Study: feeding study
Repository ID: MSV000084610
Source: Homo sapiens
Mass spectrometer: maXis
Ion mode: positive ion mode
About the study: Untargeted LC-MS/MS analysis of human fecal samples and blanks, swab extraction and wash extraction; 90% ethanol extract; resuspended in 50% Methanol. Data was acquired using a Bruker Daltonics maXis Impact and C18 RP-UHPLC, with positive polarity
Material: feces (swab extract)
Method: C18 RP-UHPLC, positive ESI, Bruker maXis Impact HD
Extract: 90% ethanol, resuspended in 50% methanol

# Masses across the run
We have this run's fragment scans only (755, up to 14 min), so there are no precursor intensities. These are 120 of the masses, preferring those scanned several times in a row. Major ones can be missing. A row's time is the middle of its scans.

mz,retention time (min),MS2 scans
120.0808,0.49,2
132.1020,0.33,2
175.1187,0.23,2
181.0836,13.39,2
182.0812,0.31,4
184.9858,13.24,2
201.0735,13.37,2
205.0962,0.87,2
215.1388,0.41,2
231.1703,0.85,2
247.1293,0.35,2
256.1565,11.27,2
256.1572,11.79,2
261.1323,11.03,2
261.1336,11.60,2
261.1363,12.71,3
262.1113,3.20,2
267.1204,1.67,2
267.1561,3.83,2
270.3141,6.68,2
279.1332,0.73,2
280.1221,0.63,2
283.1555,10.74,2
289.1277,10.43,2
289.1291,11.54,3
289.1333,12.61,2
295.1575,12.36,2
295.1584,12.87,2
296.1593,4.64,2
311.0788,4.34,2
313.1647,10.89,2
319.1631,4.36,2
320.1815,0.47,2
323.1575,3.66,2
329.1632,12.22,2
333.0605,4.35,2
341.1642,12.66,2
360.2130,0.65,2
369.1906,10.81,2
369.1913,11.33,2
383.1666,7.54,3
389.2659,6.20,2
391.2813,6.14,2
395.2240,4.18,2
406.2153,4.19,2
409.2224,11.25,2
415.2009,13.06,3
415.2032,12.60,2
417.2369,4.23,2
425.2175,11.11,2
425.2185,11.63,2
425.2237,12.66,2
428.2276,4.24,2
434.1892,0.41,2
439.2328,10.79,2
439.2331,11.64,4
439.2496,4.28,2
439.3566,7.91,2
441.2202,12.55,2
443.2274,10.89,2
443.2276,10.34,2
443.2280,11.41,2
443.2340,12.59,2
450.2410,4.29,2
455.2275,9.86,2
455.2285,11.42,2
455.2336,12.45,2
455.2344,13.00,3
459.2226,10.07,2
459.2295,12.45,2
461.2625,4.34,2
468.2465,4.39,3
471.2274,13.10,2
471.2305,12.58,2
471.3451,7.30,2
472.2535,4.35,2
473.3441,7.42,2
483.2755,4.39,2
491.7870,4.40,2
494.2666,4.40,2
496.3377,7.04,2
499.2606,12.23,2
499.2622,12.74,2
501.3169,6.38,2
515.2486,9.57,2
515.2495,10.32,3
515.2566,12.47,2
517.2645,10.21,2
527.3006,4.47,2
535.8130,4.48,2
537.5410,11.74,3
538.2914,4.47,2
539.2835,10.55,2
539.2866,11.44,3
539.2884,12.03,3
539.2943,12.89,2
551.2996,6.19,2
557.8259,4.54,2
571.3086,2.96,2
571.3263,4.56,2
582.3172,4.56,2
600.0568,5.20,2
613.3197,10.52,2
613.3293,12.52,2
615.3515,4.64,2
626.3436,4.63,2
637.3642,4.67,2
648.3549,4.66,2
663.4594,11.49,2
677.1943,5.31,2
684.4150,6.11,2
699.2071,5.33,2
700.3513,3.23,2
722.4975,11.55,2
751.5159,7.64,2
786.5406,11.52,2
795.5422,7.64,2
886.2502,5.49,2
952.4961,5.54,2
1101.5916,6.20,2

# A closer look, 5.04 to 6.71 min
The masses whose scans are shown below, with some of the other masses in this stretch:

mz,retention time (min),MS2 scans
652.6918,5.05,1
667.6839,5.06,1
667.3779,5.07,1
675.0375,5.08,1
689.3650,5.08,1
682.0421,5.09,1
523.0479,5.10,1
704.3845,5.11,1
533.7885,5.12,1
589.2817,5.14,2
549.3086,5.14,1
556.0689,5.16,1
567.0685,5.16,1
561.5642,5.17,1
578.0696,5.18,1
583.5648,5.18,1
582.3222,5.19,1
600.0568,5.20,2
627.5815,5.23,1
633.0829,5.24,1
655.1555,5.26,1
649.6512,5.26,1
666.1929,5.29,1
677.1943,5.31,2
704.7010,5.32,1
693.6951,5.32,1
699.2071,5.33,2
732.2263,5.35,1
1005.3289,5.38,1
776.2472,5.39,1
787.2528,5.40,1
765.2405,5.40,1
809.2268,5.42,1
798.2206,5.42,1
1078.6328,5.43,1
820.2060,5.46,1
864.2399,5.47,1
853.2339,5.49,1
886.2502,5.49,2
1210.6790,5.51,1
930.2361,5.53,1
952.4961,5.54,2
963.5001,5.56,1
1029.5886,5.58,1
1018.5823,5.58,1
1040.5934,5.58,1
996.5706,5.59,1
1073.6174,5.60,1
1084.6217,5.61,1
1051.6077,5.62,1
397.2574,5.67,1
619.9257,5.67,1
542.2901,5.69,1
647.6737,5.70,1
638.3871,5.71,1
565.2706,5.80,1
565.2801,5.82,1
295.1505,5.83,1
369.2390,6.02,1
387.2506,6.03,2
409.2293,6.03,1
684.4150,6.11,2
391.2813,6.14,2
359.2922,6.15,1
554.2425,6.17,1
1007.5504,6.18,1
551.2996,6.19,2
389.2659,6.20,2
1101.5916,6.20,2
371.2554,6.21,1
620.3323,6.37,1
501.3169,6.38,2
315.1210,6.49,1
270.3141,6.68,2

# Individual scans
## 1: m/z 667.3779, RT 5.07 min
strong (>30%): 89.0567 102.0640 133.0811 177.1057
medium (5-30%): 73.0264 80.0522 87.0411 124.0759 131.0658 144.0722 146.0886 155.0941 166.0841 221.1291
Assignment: Fragments with one fitting formula: 102.0640 C3H8N3O+, 73.0264 C3H5O2+. No formula scored well. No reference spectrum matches.

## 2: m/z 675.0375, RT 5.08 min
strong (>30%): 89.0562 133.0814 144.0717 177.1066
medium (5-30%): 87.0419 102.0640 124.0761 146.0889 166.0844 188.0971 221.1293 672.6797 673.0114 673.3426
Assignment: Fragments with one fitting formula: 102.0640 C3H8N3O+, 87.0419 C4H7O2+. No formula scored well. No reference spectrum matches.

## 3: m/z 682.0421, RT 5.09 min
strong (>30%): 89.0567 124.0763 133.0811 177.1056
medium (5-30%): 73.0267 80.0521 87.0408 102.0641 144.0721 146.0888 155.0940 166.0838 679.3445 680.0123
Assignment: Fragments with one fitting formula: 102.0641 C3H8N3O+, 73.0267 C3H5O2+. No formula scored well. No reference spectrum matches.

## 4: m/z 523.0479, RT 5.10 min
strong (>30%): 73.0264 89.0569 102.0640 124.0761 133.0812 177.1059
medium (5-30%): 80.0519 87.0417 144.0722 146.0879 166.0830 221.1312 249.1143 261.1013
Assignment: Fragments with one fitting formula: 102.0640 C3H8N3O+, 73.0264 C3H5O2+. No formula scored well. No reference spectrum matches.

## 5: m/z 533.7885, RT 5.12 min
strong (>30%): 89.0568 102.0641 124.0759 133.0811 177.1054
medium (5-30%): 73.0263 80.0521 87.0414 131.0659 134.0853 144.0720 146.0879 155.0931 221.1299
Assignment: Fragments with one fitting formula: 102.0641 C3H8N3O+, 73.0263 C3H5O2+. No formula scored well. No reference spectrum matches.

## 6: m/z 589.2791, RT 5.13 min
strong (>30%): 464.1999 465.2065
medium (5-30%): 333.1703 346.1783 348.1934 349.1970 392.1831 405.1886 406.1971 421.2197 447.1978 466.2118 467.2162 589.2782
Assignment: Formula candidates: C28H46O11P+, score 0.36; C36H37N4O4+, score 0.15. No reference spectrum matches.

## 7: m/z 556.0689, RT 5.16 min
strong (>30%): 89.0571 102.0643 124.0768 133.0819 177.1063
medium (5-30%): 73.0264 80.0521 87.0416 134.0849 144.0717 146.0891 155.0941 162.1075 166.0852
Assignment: Fragments with one fitting formula: 124.0768 C7H10NO+, 73.0264 C3H5O2+. No formula scored well. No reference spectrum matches.

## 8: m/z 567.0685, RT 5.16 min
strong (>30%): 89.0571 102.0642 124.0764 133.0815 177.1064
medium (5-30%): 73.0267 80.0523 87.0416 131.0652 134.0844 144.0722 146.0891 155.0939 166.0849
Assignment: Fragments with one fitting formula: 102.0642 C3H8N3O+, 73.0267 C3H5O2+. No formula scored well. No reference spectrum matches.

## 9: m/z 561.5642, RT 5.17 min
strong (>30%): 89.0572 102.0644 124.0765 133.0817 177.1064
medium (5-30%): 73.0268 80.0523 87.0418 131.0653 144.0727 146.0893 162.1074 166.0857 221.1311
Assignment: Fragments with one fitting formula: 73.0268 C3H5O2+. No formula scored well. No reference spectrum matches.

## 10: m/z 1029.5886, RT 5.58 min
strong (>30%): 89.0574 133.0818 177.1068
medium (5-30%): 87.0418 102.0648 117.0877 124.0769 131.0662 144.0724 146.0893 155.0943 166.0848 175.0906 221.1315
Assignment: Fragments with one fitting formula: 124.0769 C7H10NO+, 87.0418 C4H7O2+. No formula scored well. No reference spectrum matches.

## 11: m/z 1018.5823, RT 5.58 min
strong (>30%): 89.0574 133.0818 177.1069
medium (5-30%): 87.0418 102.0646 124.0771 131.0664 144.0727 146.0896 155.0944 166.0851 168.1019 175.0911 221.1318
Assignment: Fragments with one fitting formula: 124.0771 C7H10NO+, 87.0418 C4H7O2+. No formula scored well. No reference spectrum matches.

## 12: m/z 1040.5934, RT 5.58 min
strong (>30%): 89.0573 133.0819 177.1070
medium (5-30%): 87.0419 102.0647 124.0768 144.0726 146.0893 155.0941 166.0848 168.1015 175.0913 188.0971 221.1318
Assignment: Fragments with one fitting formula: 124.0768 C7H10NO+, 87.0419 C4H7O2+. No formula scored well. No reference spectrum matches.

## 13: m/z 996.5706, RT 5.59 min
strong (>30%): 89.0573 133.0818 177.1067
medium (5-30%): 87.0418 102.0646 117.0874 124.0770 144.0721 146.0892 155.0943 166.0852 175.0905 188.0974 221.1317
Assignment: Fragments with one fitting formula: 124.0770 C7H10NO+, 87.0418 C4H7O2+. No formula scored well. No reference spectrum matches.

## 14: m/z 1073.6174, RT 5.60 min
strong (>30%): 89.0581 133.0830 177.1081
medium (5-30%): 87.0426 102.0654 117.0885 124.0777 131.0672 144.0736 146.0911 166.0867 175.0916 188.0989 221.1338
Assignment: Best ion formula, uncertain: C48H97O25+. This scan alone may not settle the call. Much of the strong signal is not assigned to this ion.

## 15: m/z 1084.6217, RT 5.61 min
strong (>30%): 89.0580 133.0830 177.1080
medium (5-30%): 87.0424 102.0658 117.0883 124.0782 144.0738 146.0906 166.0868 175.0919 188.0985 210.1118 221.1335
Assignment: Fragments with one fitting formula: 89.0580 C4H9O2+, 87.0424 C4H7O2+. No formula scored well. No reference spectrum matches.

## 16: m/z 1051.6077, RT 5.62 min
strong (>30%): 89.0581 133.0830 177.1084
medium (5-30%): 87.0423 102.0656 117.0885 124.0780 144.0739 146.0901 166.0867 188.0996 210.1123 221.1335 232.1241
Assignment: Fragments with one fitting formula: 146.0901 C5H12N3O2+, 89.0581 C4H9O2+, 87.0423 C4H7O2+. No formula scored well. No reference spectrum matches.

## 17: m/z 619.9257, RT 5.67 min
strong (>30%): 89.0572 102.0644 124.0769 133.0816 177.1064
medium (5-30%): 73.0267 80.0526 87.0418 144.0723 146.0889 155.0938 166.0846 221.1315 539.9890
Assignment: Fragments with one fitting formula: 124.0769 C7H10NO+, 87.0418 C4H7O2+, 73.0267 C3H5O2+. No formula scored well. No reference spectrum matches.

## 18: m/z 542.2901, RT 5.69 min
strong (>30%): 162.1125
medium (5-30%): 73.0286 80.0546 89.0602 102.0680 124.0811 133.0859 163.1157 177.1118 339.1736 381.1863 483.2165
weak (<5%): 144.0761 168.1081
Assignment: Fragments with one fitting formula: 89.0602 C4H9O2+, 73.0286 C3H5O2+. No formula scored well. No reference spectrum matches.

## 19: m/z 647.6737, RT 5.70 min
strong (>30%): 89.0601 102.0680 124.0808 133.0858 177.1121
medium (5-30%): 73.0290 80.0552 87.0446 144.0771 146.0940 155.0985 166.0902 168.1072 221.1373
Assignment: Fragments with one fitting formula: 89.0601 C4H9O2+, 87.0446 C4H7O2+, 73.0290 C3H5O2+. No formula scored well. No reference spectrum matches.

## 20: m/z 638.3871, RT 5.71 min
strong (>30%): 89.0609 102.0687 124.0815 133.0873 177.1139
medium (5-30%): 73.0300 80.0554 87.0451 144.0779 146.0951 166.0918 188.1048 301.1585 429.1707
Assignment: Fragments with one fitting formula: 89.0609 C4H9O2+, 87.0451 C4H7O2+, 73.0300 C3H5O2+. No formula scored well. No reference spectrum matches.

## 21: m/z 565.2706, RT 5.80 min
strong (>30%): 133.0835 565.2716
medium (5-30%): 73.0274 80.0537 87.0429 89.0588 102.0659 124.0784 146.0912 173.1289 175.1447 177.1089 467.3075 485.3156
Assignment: Losses from the precursor: SO3 to 485.3156. Fragments with one fitting formula: 89.0588 C4H9O2+, 87.0429 C4H7O2+, 73.0274 C3H5O2+. No formula scored well. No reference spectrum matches.

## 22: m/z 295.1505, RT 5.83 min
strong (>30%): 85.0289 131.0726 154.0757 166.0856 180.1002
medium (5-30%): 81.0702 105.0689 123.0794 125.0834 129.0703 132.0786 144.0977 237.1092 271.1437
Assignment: Fragments with one fitting formula: 85.0289 C4H5O2+, 81.0702 C6H9+. No formula scored well. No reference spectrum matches.

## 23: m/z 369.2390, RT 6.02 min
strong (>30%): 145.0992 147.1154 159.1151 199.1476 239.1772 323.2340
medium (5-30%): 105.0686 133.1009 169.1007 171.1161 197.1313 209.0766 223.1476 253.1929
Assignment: Best ion formula, uncertain: C24H33O3+. (p = 0.80).
Annotated peaks: 323.2340: C23H31O+ (loss of CH2O2) | 253.1929: C19H25+ | 239.1772: C18H23+ | 223.1476: C17H19+ | 199.1476: C15H19+ | 197.1313: C15H17+ | 171.1161: C13H15+ | 169.1007: C13H13+ | 159.1151: C12H15+ | 147.1154: C11H15+ | 145.0992: C11H13+ | 133.1009: C10H13+ | 105.0686: C8H9+

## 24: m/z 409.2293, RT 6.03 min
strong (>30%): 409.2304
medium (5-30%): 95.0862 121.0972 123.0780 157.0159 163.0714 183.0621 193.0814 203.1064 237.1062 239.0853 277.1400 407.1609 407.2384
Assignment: Composition C24H34NaO4+; not identified further. This ion alone may not settle the call. (p = 0.97).
Annotated peaks: 409.2304: precursor | 237.1062: C11H18NaO4+ | 203.1064: C13H15O2+ | 193.0814: C9H14NaO3+ | 183.0621: C7H12NaO4+ | 163.0714: C8H12NaO2+ | 95.0862: C7H11+

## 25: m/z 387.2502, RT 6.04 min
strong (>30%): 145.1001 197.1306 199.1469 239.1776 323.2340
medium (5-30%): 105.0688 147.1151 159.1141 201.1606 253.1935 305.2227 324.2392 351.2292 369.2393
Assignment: Composition C24H35O4+; not identified further. (p = 1.00). Class: Steroids and steroid derivatives.
Ranked candidates: 3a-7,12-diketo-cholanic-acid, CC(CCC(=O)O)C1CCC2C3C(=O)CC4CC(O)CCC4(C)C3CC(=O)C12C as [M+H-H2O]+: 0.10 | 3,12-Dioxo-5beta-chol-7-en-24-oic Acid, CC(CCC(=O)O)C1CCC2C3=CCC4CC(=O)CCC4(C)C3CC(=O)C21C as [M+H]+: 0.09 | other: 0.81
Annotated peaks: 369.2393: C24H33O3+ (loss of H2O) | 351.2292: C24H31O2+ (loss of 2 H2O) | 323.2340: C23H31O+ (loss of CH2O2 + H2O) | 305.2227: C23H29+ | 253.1935: C19H25+ | 239.1776: C18H23+ | 199.1469: C15H19+ | 197.1306: C15H17+ | 147.1151: C11H15+ | 145.1001: C11H13+ | 105.0688: C8H9+

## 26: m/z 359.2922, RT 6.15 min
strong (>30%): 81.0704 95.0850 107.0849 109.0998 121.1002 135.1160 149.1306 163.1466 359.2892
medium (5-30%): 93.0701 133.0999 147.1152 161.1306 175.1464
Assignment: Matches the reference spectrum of Lithocholic acid. Formula C24H40O3, ion [M+H-H2O]+, structure CC(CCC(=O)O)C1CCC2C3CCC4CC(O)CCC4(C)C3CCC12C. (Lipids and lipid-like molecules > Steroids and steroid derivatives).
Annotated peaks: 359.2892: precursor | 175.1464: C13H19+ | 163.1466: C12H19+ | 161.1306: C12H17+ | 149.1306: C11H17+ | 147.1152: C11H15+ | 135.1160: C10H15+ | 133.0999: C10H13+ | 121.1002: C9H13+ | 109.0998: C8H13+ | 107.0849: C8H11+ | 95.0850: C7H11+ | 93.0701: C7H9+ | 81.0704: C6H9+

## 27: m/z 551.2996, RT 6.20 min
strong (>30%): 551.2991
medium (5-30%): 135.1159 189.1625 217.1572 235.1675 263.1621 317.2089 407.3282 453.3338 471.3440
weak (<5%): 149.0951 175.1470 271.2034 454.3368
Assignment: C30H47O7S+; most likely C30H46O7S as [M+H]+. No structure assigned. (p = 0.99). Class: Prenol lipids.
Ranked candidates for C30H46O7S [M+H]+: CC1(C(=O)O)CCC2(C)CCC3(C)C(=CC(=O)C4C5(C)CCC(OS(=O)(=O)O)C(C)(C)C5CCC43C)C2C1 (in silico): 0.20 | other: 0.80
Annotated peaks: 551.2991: precursor | 471.3440: C30H47O4+ (loss of SO3) | 453.3338: C30H45O3+ (loss of H2O4S) | 317.2089: C20H29O3+ | 271.2034: C19H27O+ | 263.1621: C16H23O3+ | 235.1675: C15H23O2+ | 217.1572: C15H21O+ | 189.1625: C14H21+ | 175.1470: C13H19+ | 149.0951: C10H13O+ | 135.1159: C10H15+

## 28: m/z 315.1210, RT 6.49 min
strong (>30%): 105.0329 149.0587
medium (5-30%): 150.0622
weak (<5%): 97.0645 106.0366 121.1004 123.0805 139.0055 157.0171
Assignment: Likely Diethylene glycol dibenzoate, O=C(OCCOCCOC(=O)c1ccccc1)c1ccccc1 (C18H18O5, [M+H]+). (p = 0.82).
Ranked candidates for C18H18O5 [M+H]+: Diethylene glycol dibenzoate, O=C(OCCOCCOC(=O)c1ccccc1)c1ccccc1: 0.82 | other: 0.18
Annotated peaks: 149.0587: C9H9O2+ (*CCOC(=O)c1ccccc1) | 105.0329: C7H5O+ benzoyl

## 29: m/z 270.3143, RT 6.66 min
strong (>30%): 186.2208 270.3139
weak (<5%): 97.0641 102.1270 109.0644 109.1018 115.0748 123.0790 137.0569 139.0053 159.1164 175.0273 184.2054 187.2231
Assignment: Composition C18H40N+; not identified further. (p = 1.00). Class: Organonitrogen compounds.
Annotated peaks: 270.3139: precursor | 186.2208: C12H28N+ (loss of C6H12) | 184.2054: C12H26N+ (loss of C6H14) | 102.1270: C6H16N+

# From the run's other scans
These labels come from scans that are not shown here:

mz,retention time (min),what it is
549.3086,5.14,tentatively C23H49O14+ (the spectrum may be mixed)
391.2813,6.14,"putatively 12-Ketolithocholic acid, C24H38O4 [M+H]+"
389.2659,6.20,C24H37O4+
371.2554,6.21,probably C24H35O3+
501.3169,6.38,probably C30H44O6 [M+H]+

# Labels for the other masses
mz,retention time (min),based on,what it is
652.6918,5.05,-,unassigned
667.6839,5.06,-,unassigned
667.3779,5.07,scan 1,unassigned
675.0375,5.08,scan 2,unassigned
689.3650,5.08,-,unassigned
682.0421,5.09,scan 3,unassigned
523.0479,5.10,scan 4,unassigned
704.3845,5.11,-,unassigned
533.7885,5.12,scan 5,unassigned
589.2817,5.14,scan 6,unassigned
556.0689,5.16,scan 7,unassigned
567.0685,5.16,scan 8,unassigned
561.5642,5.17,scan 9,unassigned
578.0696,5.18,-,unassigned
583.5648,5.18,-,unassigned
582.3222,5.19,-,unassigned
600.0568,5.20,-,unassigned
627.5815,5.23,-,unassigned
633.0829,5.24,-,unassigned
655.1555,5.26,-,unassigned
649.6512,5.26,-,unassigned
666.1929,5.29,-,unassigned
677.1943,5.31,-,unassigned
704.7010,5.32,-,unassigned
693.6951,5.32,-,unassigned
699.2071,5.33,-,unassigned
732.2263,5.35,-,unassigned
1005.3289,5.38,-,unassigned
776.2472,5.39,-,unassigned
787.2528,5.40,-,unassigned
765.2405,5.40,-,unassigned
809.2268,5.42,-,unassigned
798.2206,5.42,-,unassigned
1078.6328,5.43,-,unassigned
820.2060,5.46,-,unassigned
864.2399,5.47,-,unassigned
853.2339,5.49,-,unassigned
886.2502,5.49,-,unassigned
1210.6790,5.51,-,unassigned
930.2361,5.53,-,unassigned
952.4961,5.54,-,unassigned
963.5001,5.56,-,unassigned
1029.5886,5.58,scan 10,unassigned
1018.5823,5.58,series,"likely a PEG-type polymer or detergent, in a series with steps of C2H4O"
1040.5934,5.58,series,"likely a PEG-type polymer or detergent, in a series with steps of C2H4O"
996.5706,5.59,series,"likely a PEG-type polymer or detergent, in a series with steps of C2H4O"
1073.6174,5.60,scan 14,tentatively C48H97O25+ (the spectrum may be mixed)
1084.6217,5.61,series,"likely a PEG-type polymer or detergent, in a series with steps of C2H4O"
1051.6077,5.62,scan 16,unassigned
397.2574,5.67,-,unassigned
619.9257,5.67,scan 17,unassigned
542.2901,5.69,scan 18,unassigned
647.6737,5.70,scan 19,unassigned
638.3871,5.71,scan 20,unassigned
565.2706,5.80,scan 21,unassigned
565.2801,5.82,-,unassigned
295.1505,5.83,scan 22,unassigned
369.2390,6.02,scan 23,tentatively C24H33O3+
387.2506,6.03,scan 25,C24H35O4+
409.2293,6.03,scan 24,probably C24H34NaO4+
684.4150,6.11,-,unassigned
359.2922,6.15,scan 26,"putatively Lithocholic acid, C24H40O3 [M+H-H2O]+"
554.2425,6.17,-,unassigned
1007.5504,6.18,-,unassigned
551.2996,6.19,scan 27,probably C30H46O7S [M+H]+
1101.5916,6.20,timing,probably [2M+H]+ of the molecule that gives 551.2996 (C30H46O7S)
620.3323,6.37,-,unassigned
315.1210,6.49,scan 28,"likely Diethylene glycol dibenzoate, C18H18O5 [M+H]+, usually a lab contaminant"
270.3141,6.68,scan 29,C18H40N+

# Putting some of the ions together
- At 6.19 min, 2 masses probably come from one molecule, C30H46O7S: 551.2996 [M+H]+ and 1101.5916 [2M+H]+.